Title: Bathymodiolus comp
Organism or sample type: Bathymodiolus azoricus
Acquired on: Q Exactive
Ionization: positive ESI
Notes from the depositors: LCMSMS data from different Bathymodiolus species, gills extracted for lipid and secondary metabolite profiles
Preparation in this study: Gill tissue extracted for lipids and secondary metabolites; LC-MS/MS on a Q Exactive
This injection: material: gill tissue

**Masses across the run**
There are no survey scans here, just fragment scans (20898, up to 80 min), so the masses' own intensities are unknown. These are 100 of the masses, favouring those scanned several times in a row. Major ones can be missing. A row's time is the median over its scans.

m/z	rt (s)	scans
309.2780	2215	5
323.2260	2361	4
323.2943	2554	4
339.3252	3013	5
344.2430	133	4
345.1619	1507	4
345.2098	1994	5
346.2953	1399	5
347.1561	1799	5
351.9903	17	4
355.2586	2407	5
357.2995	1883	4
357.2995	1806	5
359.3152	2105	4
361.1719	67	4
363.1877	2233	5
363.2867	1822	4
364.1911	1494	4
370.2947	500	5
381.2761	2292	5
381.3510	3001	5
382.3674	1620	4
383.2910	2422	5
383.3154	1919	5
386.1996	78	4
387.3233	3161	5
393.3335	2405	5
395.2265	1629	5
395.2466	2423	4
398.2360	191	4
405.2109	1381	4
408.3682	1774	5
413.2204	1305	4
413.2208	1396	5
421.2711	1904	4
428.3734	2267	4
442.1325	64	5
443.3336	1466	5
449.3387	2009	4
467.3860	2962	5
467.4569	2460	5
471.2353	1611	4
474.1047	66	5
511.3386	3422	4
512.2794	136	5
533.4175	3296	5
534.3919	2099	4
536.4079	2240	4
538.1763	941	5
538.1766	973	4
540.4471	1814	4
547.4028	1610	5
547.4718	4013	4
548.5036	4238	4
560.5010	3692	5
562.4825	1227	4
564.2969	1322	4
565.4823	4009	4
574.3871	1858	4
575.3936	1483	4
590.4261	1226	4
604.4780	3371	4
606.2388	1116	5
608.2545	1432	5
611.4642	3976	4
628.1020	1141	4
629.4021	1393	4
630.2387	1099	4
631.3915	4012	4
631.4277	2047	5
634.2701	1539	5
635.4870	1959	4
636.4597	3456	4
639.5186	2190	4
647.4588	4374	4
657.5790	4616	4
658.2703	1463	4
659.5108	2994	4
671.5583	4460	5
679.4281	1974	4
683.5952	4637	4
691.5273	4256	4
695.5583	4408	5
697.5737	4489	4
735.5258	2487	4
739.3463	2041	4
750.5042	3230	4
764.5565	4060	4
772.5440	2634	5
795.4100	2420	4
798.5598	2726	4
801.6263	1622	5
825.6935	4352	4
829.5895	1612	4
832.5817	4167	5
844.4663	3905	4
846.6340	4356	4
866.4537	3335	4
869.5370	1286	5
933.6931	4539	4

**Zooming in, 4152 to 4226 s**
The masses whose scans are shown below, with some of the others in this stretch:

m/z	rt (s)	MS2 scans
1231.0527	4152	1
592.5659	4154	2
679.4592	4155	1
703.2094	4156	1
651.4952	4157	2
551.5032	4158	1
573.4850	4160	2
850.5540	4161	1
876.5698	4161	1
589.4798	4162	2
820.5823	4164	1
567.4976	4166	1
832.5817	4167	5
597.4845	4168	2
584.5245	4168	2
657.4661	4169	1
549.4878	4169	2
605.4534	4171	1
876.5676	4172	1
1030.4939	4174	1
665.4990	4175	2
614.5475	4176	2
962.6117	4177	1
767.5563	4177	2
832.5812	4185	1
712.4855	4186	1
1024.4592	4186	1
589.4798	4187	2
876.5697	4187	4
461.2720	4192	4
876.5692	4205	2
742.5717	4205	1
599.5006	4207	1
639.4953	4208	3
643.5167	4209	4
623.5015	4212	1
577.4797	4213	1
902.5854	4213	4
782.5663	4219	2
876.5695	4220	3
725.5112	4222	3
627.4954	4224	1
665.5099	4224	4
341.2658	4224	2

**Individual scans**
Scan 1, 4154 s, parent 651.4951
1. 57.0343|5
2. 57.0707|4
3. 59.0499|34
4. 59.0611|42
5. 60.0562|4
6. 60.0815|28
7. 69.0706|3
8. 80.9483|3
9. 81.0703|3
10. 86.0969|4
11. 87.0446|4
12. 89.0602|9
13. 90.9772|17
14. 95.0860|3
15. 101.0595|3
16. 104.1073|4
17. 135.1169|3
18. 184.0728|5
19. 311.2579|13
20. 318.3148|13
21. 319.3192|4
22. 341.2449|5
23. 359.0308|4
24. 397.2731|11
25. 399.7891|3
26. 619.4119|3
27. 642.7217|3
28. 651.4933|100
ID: Small ions: 135.1169 C10H15+, 104.1073 C5H14NO+, 95.0860 C7H11+, 89.0602 C4H9O2+, 87.0446 C4H7O2+, 86.0969 C5H12N+, 81.0703 C6H9+, 69.0706 C5H9+, 60.0815 C3H10N+, 59.0611 C2H7N2+, 59.0499 C3H7O+, 57.0707 C4H9+, 57.0343 C3H5O+. No confident formula. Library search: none.

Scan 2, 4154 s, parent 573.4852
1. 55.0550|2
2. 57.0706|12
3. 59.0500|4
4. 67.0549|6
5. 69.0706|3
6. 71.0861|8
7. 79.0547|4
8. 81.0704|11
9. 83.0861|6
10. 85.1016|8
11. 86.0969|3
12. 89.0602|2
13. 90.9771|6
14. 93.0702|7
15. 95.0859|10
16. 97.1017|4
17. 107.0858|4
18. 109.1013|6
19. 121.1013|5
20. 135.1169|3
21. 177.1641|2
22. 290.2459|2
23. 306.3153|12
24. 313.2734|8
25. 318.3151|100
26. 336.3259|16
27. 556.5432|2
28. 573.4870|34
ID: Best ion formula, uncertain: C35H66NaO4+. This ion alone may not settle the call.

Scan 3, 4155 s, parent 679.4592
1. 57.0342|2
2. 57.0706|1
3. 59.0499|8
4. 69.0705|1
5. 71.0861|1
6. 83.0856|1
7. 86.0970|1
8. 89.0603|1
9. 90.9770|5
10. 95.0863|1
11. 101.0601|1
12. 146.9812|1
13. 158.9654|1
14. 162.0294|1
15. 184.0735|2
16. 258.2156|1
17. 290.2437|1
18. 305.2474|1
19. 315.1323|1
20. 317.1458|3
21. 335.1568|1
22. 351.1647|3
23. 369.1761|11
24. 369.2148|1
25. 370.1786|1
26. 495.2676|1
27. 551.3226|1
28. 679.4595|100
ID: Small ions: 101.0601 C5H9O2+, 95.0863 C7H11+, 89.0603 C4H9O2+, 86.0970 C5H12N+, 83.0856 C6H11+, 71.0861 C5H11+, 69.0705 C5H9+, 59.0499 C3H7O+, 57.0706 C4H9+, 57.0342 C3H5O+. No confident formula. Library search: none.

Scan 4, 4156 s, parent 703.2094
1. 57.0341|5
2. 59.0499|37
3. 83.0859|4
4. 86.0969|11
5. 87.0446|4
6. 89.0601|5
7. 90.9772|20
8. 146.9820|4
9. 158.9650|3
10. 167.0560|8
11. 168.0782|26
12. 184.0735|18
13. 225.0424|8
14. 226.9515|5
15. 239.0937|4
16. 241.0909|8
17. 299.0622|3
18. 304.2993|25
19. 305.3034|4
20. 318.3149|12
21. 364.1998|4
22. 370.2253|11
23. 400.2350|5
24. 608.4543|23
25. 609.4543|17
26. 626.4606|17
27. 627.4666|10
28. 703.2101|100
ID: Small ions: 89.0601 C4H9O2+, 87.0446 C4H7O2+, 86.0969 C5H12N+, 83.0859 C6H11+, 59.0499 C3H7O+, 57.0341 C3H5O+. No confident formula. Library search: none.

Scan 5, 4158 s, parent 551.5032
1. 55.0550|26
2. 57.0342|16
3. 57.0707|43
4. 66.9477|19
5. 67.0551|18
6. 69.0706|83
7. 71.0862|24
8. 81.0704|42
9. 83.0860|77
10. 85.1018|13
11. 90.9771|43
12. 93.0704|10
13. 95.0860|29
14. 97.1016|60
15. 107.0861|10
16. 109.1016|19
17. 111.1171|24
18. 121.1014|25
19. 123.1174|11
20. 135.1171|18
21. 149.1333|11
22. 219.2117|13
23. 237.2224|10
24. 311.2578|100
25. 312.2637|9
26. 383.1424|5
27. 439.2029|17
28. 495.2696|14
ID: Best ion formula, uncertain: C35H67O4+.
Peak assignments: 55.0550: C4H7+ | 57.0342: C3H5O+ | 57.0707: C4H9+ | 67.0551: C5H7+ | 69.0706: C5H9+ | 71.0862: C5H11+ | 81.0704: C6H9+ | 83.0860: C6H11+ | 85.1018: C6H13+ | 93.0704: C7H9+ | 95.0860: C7H11+ | 97.1016: C7H13+ | 107.0861: C8H11+ | 109.1016: C8H13+ | 111.1171: C8H15+ | 121.1014: C9H13+ | 123.1174: C9H15+ | 135.1171: C10H15+ | 149.1333: C11H17+ | 219.2117: C16H27+ | 237.2224: C16H29O+ | 311.2578: C19H35O3+

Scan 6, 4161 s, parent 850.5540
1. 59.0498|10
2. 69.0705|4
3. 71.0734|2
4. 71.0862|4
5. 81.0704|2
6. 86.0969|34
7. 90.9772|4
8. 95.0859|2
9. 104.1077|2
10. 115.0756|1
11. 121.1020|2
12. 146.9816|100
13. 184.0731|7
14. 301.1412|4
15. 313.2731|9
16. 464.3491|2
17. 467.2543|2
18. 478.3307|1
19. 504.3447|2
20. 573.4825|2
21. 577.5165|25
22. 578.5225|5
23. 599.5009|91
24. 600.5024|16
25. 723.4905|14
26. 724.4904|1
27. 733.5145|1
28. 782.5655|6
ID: Small ions: 86.0969 C5H12N+, 59.0498 C3H7O+. No confident formula. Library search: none.

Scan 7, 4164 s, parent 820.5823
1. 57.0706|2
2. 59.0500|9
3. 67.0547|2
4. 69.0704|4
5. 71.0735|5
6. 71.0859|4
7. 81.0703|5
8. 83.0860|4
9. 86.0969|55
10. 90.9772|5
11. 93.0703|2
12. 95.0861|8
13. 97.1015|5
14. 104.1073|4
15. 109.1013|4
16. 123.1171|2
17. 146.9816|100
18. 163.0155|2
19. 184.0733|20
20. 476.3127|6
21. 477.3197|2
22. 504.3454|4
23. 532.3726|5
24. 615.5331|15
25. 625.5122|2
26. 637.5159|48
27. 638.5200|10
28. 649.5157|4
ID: C45H84NNaO8P+; most likely C45H84NO8P as [M+Na]+. No structure assigned. Class: Glycerophospholipids.
Peak assignments: 59.0500: C3H7O+ | 81.0703: C6H9+ | 83.0860: C6H11+ | 86.0969: C5H12N+ | 95.0861: C7H11+ | 97.1015: C7H13+ | 104.1073: C5H14NO+ | 146.9816: C2H5NaO4P+ | 476.3127: C22H48NNaO6P+ | 615.5331: C38H72NaO4+

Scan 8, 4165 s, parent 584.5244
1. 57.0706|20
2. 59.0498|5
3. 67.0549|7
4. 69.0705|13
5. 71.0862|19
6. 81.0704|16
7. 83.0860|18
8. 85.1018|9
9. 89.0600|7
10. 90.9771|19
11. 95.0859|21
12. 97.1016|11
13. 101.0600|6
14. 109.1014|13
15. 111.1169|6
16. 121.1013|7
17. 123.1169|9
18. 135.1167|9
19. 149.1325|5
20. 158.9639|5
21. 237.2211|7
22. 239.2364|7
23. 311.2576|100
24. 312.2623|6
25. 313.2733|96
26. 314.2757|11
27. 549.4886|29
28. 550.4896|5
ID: diacylglycerol; DG 16:0_16:1; C35H66O5; [M+NH4]+. Chain lengths come from the fragments; sn-positions and double-bond positions are open.
Peak assignments: 57.0706: C4H9+ | 59.0498: C3H7O+ | 67.0549: C5H7+ | 69.0705: C5H9+ | 71.0862: C5H11+ | 81.0704: C6H9+ | 83.0860: C6H11+ | 85.1018: C6H13+ | 95.0859: C7H11+ | 97.1016: C7H13+ | 101.0600: C5H9O2+ | 109.1014: C8H13+ | 111.1169: C8H15+ | 121.1013: C9H13+ | 123.1169: C9H15+ | 135.1167: C10H15+ | 149.1325: C11H17+ | 237.2211: C16H29O+ | 311.2576: C19H35O3+ | 313.2733: C19H37O3+ | 549.4886: C35H65O4+

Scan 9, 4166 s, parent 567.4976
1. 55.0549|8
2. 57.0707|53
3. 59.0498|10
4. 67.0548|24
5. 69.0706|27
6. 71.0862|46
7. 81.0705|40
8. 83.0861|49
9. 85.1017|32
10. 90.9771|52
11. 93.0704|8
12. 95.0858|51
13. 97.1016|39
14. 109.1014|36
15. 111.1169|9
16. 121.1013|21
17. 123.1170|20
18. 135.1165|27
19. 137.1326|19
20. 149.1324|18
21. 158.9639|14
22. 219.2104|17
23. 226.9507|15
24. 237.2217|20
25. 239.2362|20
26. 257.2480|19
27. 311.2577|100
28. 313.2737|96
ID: Elutes with scan 8, and together they fit one molecule, C35H66O5, as [M+NH4]+ there and [M+H]+ here. The ion is then C35H67O5+.
Peak assignments: 55.0549: C4H7+ | 57.0707: C4H9+ | 59.0498: C3H7O+ | 67.0548: C5H7+ | 69.0706: C5H9+ | 71.0862: C5H11+ | 81.0705: C6H9+ | 83.0861: C6H11+ | 85.1017: C6H13+ | 93.0704: C7H9+ | 95.0858: C7H11+ | 97.1016: C7H13+ | 109.1014: C8H13+ | 111.1169: C8H15+ | 121.1013: C9H13+ | 123.1170: C9H15+ | 135.1165: C10H15+ | 137.1326: C10H17+ | 149.1324: C11H17+ | 219.2104: C16H27+ | 237.2217: C16H29O+ | 257.2480: C16H33O2+ | 311.2577: C19H35O3+ | 313.2737: C19H37O3+

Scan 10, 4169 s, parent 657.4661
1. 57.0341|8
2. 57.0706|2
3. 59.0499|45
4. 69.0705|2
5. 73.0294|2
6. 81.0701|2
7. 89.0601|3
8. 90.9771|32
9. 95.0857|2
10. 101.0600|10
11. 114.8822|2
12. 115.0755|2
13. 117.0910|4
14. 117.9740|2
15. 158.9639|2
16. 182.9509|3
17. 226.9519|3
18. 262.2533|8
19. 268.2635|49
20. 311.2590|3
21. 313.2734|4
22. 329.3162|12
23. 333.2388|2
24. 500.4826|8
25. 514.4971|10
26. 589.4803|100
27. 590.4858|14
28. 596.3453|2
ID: Small ions: 101.0600 C5H9O2+, 59.0499 C3H7O+, 57.0341 C3H5O+. No confident formula. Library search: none.

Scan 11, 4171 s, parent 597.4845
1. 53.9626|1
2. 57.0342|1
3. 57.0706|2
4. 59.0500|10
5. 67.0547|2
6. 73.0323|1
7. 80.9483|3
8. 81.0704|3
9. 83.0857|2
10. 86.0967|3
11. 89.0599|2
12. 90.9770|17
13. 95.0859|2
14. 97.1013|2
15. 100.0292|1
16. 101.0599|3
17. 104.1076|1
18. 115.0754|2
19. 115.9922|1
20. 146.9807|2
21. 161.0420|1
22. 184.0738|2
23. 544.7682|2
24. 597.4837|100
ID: Small ions: 115.0754 C6H11O2+, 104.1076 C5H14NO+, 101.0599 C5H9O2+, 97.1013 C7H13+, 95.0859 C7H11+, 89.0599 C4H9O2+, 86.0967 C5H12N+, 83.0857 C6H11+, 81.0704 C6H9+, 67.0547 C5H7+, 59.0500 C3H7O+, 57.0706 C4H9+, 57.0342 C3H5O+. No confident formula. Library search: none.

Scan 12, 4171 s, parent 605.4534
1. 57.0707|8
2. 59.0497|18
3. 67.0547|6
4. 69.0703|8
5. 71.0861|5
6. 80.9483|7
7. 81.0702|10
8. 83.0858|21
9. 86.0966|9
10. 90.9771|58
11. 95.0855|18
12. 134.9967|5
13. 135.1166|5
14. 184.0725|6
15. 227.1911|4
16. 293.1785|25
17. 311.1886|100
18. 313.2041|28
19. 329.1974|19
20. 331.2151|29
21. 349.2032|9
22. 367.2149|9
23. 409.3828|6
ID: Appears at about the same time as scan 8, and the two masses fit one molecule, C35H66O5, as [M+NH4]+ there and [M+K]+ here. Going by this scan only: Small ions: 95.0855 C7H11+, 86.0966 C5H12N+, 83.0858 C6H11+, 81.0702 C6H9+, 71.0861 C5H11+, 69.0703 C5H9+, 67.0547 C5H7+, 59.0497 C3H7O+. No confident formula. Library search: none.

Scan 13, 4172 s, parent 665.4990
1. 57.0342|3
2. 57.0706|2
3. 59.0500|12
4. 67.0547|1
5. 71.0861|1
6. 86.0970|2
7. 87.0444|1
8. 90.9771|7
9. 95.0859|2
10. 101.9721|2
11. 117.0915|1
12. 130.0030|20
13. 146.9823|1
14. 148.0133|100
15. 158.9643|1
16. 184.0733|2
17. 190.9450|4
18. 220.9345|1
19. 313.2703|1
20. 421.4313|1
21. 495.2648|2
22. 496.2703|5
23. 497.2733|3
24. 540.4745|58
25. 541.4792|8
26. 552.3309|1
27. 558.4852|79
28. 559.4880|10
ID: C36H71N2NaO5P+; most likely C36H71N2O5P as [M+Na]+. No structure assigned. This ion alone may not settle the call.
Peak assignments: 59.0500: C3H7O+ | 148.0133: C2H8NNaO3P+ | 540.4745: C34H63NNaO2+

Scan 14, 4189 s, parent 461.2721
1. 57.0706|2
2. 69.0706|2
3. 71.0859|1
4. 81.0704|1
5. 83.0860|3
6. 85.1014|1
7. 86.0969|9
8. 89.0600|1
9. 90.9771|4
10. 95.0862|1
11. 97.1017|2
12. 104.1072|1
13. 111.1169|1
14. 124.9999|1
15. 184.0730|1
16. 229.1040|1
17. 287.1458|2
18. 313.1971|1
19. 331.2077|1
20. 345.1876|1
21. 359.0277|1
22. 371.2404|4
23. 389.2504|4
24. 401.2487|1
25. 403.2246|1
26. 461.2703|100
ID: Small ions: 111.1169 C8H15+, 104.1072 C5H14NO+, 97.1017 C7H13+, 95.0862 C7H11+, 89.0600 C4H9O2+, 86.0969 C5H12N+, 85.1014 C6H13+, 83.0860 C6H11+, 81.0704 C6H9+, 71.0859 C5H11+, 69.0706 C5H9+, 57.0706 C4H9+. No confident formula. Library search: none.

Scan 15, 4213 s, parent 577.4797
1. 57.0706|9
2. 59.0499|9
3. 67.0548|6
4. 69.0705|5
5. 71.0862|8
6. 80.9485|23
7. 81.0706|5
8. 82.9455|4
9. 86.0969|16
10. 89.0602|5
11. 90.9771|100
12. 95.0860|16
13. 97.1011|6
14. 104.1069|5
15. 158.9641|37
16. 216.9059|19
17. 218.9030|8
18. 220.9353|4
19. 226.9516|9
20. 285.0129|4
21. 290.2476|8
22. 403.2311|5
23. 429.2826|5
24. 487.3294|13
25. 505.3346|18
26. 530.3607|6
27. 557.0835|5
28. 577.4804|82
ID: Small ions: 97.1011 C7H13+, 95.0860 C7H11+, 86.0969 C5H12N+, 81.0706 C6H9+, 71.0862 C5H11+, 69.0705 C5H9+, 67.0548 C5H7+, 59.0499 C3H7O+, 57.0706 C4H9+. No confident formula. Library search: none.

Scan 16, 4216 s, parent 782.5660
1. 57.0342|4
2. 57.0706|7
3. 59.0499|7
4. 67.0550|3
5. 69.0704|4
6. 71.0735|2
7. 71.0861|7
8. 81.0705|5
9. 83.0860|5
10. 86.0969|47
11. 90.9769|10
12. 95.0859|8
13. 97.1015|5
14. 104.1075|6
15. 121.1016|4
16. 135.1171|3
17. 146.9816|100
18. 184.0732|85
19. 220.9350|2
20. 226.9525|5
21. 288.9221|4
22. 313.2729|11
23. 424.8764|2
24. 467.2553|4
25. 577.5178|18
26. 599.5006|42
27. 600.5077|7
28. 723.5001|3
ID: C42H82NNaO8P+; most likely C42H82NO8P as [M+Na]+. No structure assigned. Class: Glycerophospholipids.
Peak assignments: 57.0706: C4H9+ | 59.0499: C3H7O+ | 69.0704: C5H9+ | 71.0861: C5H11+ | 81.0705: C6H9+ | 83.0860: C6H11+ | 86.0969: C5H12N+ | 95.0859: C7H11+ | 97.1015: C7H13+ | 104.1075: C5H14NO+ | 121.1016: C9H13+ | 146.9816: C2H5NaO4P+ | 577.5178: C35H70NaO4+ | 599.5006: C37H68NaO4+

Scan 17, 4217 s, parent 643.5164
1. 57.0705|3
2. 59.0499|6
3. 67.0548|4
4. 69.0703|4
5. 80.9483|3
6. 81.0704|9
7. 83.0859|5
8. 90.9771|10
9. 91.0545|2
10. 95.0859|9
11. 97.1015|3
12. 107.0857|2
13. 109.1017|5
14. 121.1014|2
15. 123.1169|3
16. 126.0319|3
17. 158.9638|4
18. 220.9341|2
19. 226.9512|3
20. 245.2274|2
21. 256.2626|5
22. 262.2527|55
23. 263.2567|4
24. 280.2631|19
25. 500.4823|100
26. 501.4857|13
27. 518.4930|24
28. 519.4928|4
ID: [M+H]+ of C36H71N2O5P; a weak lead is CCCCCCCCCC=CCCC=CC(O)C(COP(=O)(O)CCN)NC(=O)CCCCCCCCCCCCCCC or something close to it. Class: Sphingolipids.
Possible structures for C36H71N2O5P [M+H]+ (probability): CCCCCCCCCC=CCCC=CC(O)C(COP(=O)(O)CCN)NC(=O)CCCCCCCCCCCCCCC, p=0.28 | something else, p=0.72
Peak assignments: 59.0499: C3H7O+ | 69.0703: C5H9+ | 81.0704: C6H9+ | 83.0859: C6H11+ | 95.0859: C7H11+ | 109.1017: C8H13+ | 262.2527: C18H32N+ | 280.2631: C18H34NO+ | 500.4823: C34H62NO+ | 518.4930: C34H64NO2+

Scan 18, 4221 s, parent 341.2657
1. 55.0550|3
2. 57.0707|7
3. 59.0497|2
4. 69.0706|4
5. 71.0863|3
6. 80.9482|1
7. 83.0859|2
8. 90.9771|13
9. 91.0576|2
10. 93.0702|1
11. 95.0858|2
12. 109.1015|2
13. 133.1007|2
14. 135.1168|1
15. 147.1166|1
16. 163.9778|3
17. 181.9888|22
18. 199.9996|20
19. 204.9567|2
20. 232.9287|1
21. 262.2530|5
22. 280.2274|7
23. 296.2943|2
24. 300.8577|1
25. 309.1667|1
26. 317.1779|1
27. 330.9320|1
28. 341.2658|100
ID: Small ions: 109.1015 C8H13+, 95.0858 C7H11+, 93.0702 C7H9+, 83.0859 C6H11+, 71.0863 C5H11+, 69.0706 C5H9+, 59.0497 C3H7O+, 55.0550 C4H7+. No confident formula. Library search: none.

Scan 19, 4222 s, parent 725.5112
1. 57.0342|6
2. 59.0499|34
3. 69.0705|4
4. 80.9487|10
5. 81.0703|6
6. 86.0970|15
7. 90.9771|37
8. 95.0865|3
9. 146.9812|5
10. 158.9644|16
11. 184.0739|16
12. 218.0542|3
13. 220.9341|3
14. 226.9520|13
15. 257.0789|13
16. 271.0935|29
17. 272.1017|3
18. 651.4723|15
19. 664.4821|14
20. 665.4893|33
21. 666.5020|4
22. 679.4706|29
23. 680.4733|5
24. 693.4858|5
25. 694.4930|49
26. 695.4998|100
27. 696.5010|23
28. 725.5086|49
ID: Neutral losses: C2H6O to 679.4706. Small ions: 86.0970 C5H12N+, 81.0703 C6H9+, 59.0499 C3H7O+, 57.0342 C3H5O+. No confident formula. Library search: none.

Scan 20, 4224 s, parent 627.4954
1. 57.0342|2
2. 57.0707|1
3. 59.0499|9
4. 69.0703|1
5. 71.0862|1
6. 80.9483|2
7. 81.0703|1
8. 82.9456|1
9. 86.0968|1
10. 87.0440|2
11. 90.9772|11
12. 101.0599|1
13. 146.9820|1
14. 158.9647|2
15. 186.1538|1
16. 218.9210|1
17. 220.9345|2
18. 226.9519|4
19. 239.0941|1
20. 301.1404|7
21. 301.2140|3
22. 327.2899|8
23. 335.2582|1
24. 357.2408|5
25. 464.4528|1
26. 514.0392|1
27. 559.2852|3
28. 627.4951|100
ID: Small ions: 101.0599 C5H9O2+, 87.0440 C4H7O2+, 86.0968 C5H12N+, 81.0703 C6H9+, 71.0862 C5H11+, 69.0703 C5H9+, 59.0499 C3H7O+, 57.0707 C4H9+, 57.0342 C3H5O+. No confident formula. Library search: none.

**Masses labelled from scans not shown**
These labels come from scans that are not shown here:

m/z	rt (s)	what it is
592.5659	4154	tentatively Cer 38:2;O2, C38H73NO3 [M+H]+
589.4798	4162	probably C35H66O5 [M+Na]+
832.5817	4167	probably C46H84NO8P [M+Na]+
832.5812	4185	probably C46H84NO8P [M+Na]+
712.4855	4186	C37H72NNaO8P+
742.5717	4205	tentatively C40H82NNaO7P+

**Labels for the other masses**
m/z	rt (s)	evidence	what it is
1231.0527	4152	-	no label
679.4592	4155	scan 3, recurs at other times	no label (perhaps background, or a peak's tail)
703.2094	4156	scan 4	no label
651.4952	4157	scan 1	no label
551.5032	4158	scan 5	tentatively C35H67O4+
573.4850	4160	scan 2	tentatively C35H66NaO4+
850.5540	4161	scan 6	no label
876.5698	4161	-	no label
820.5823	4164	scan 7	probably C45H84NO8P [M+Na]+
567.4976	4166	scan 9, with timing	probably [M+H]+ of the molecule that gives 584.5245 (DG 16:0_16:1)
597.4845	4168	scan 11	no label
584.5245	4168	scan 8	DG 16:0_16:1, C35H66O5 [M+NH4]+
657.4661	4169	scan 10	no label
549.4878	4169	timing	probably [M+H-H2O]+ of the molecule that gives 584.5245 (DG 16:0_16:1)
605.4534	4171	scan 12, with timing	probably [M+K]+ of the molecule that gives 584.5245 (DG 16:0_16:1)
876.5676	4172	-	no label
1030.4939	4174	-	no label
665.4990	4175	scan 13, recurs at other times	probably C36H71N2O5P [M+Na]+ (perhaps background, or a peak's tail)
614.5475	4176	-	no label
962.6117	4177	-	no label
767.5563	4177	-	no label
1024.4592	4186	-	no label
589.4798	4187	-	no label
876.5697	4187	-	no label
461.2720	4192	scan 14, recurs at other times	no label (perhaps background, or a peak's tail)
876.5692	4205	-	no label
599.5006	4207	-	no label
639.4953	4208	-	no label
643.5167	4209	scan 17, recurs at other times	tentatively CCCCCCCCCC=CCCC=CC(O)C(COP(=O)(O)CCN)NC(=O)CCCCCCCCCCCCCCC or an isomer, C36H71N2O5P [M+H]+ (perhaps background, or a peak's tail)
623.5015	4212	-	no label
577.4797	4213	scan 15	no label
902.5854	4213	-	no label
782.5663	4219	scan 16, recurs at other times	probably C42H82NO8P [M+Na]+ (perhaps background, or a peak's tail)
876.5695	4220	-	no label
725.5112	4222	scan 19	no label
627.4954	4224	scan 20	no label
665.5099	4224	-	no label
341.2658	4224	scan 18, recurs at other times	no label (perhaps background, or a peak's tail)

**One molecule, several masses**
- At 4168 s, 4 masses probably come from one molecule, DG 16:0_16:1 (C35H66O5): 584.5245 [M+NH4]+, 567.4976 [M+H]+, 605.4534 [M+K]+ and 549.4878 [M+H-H2O]+.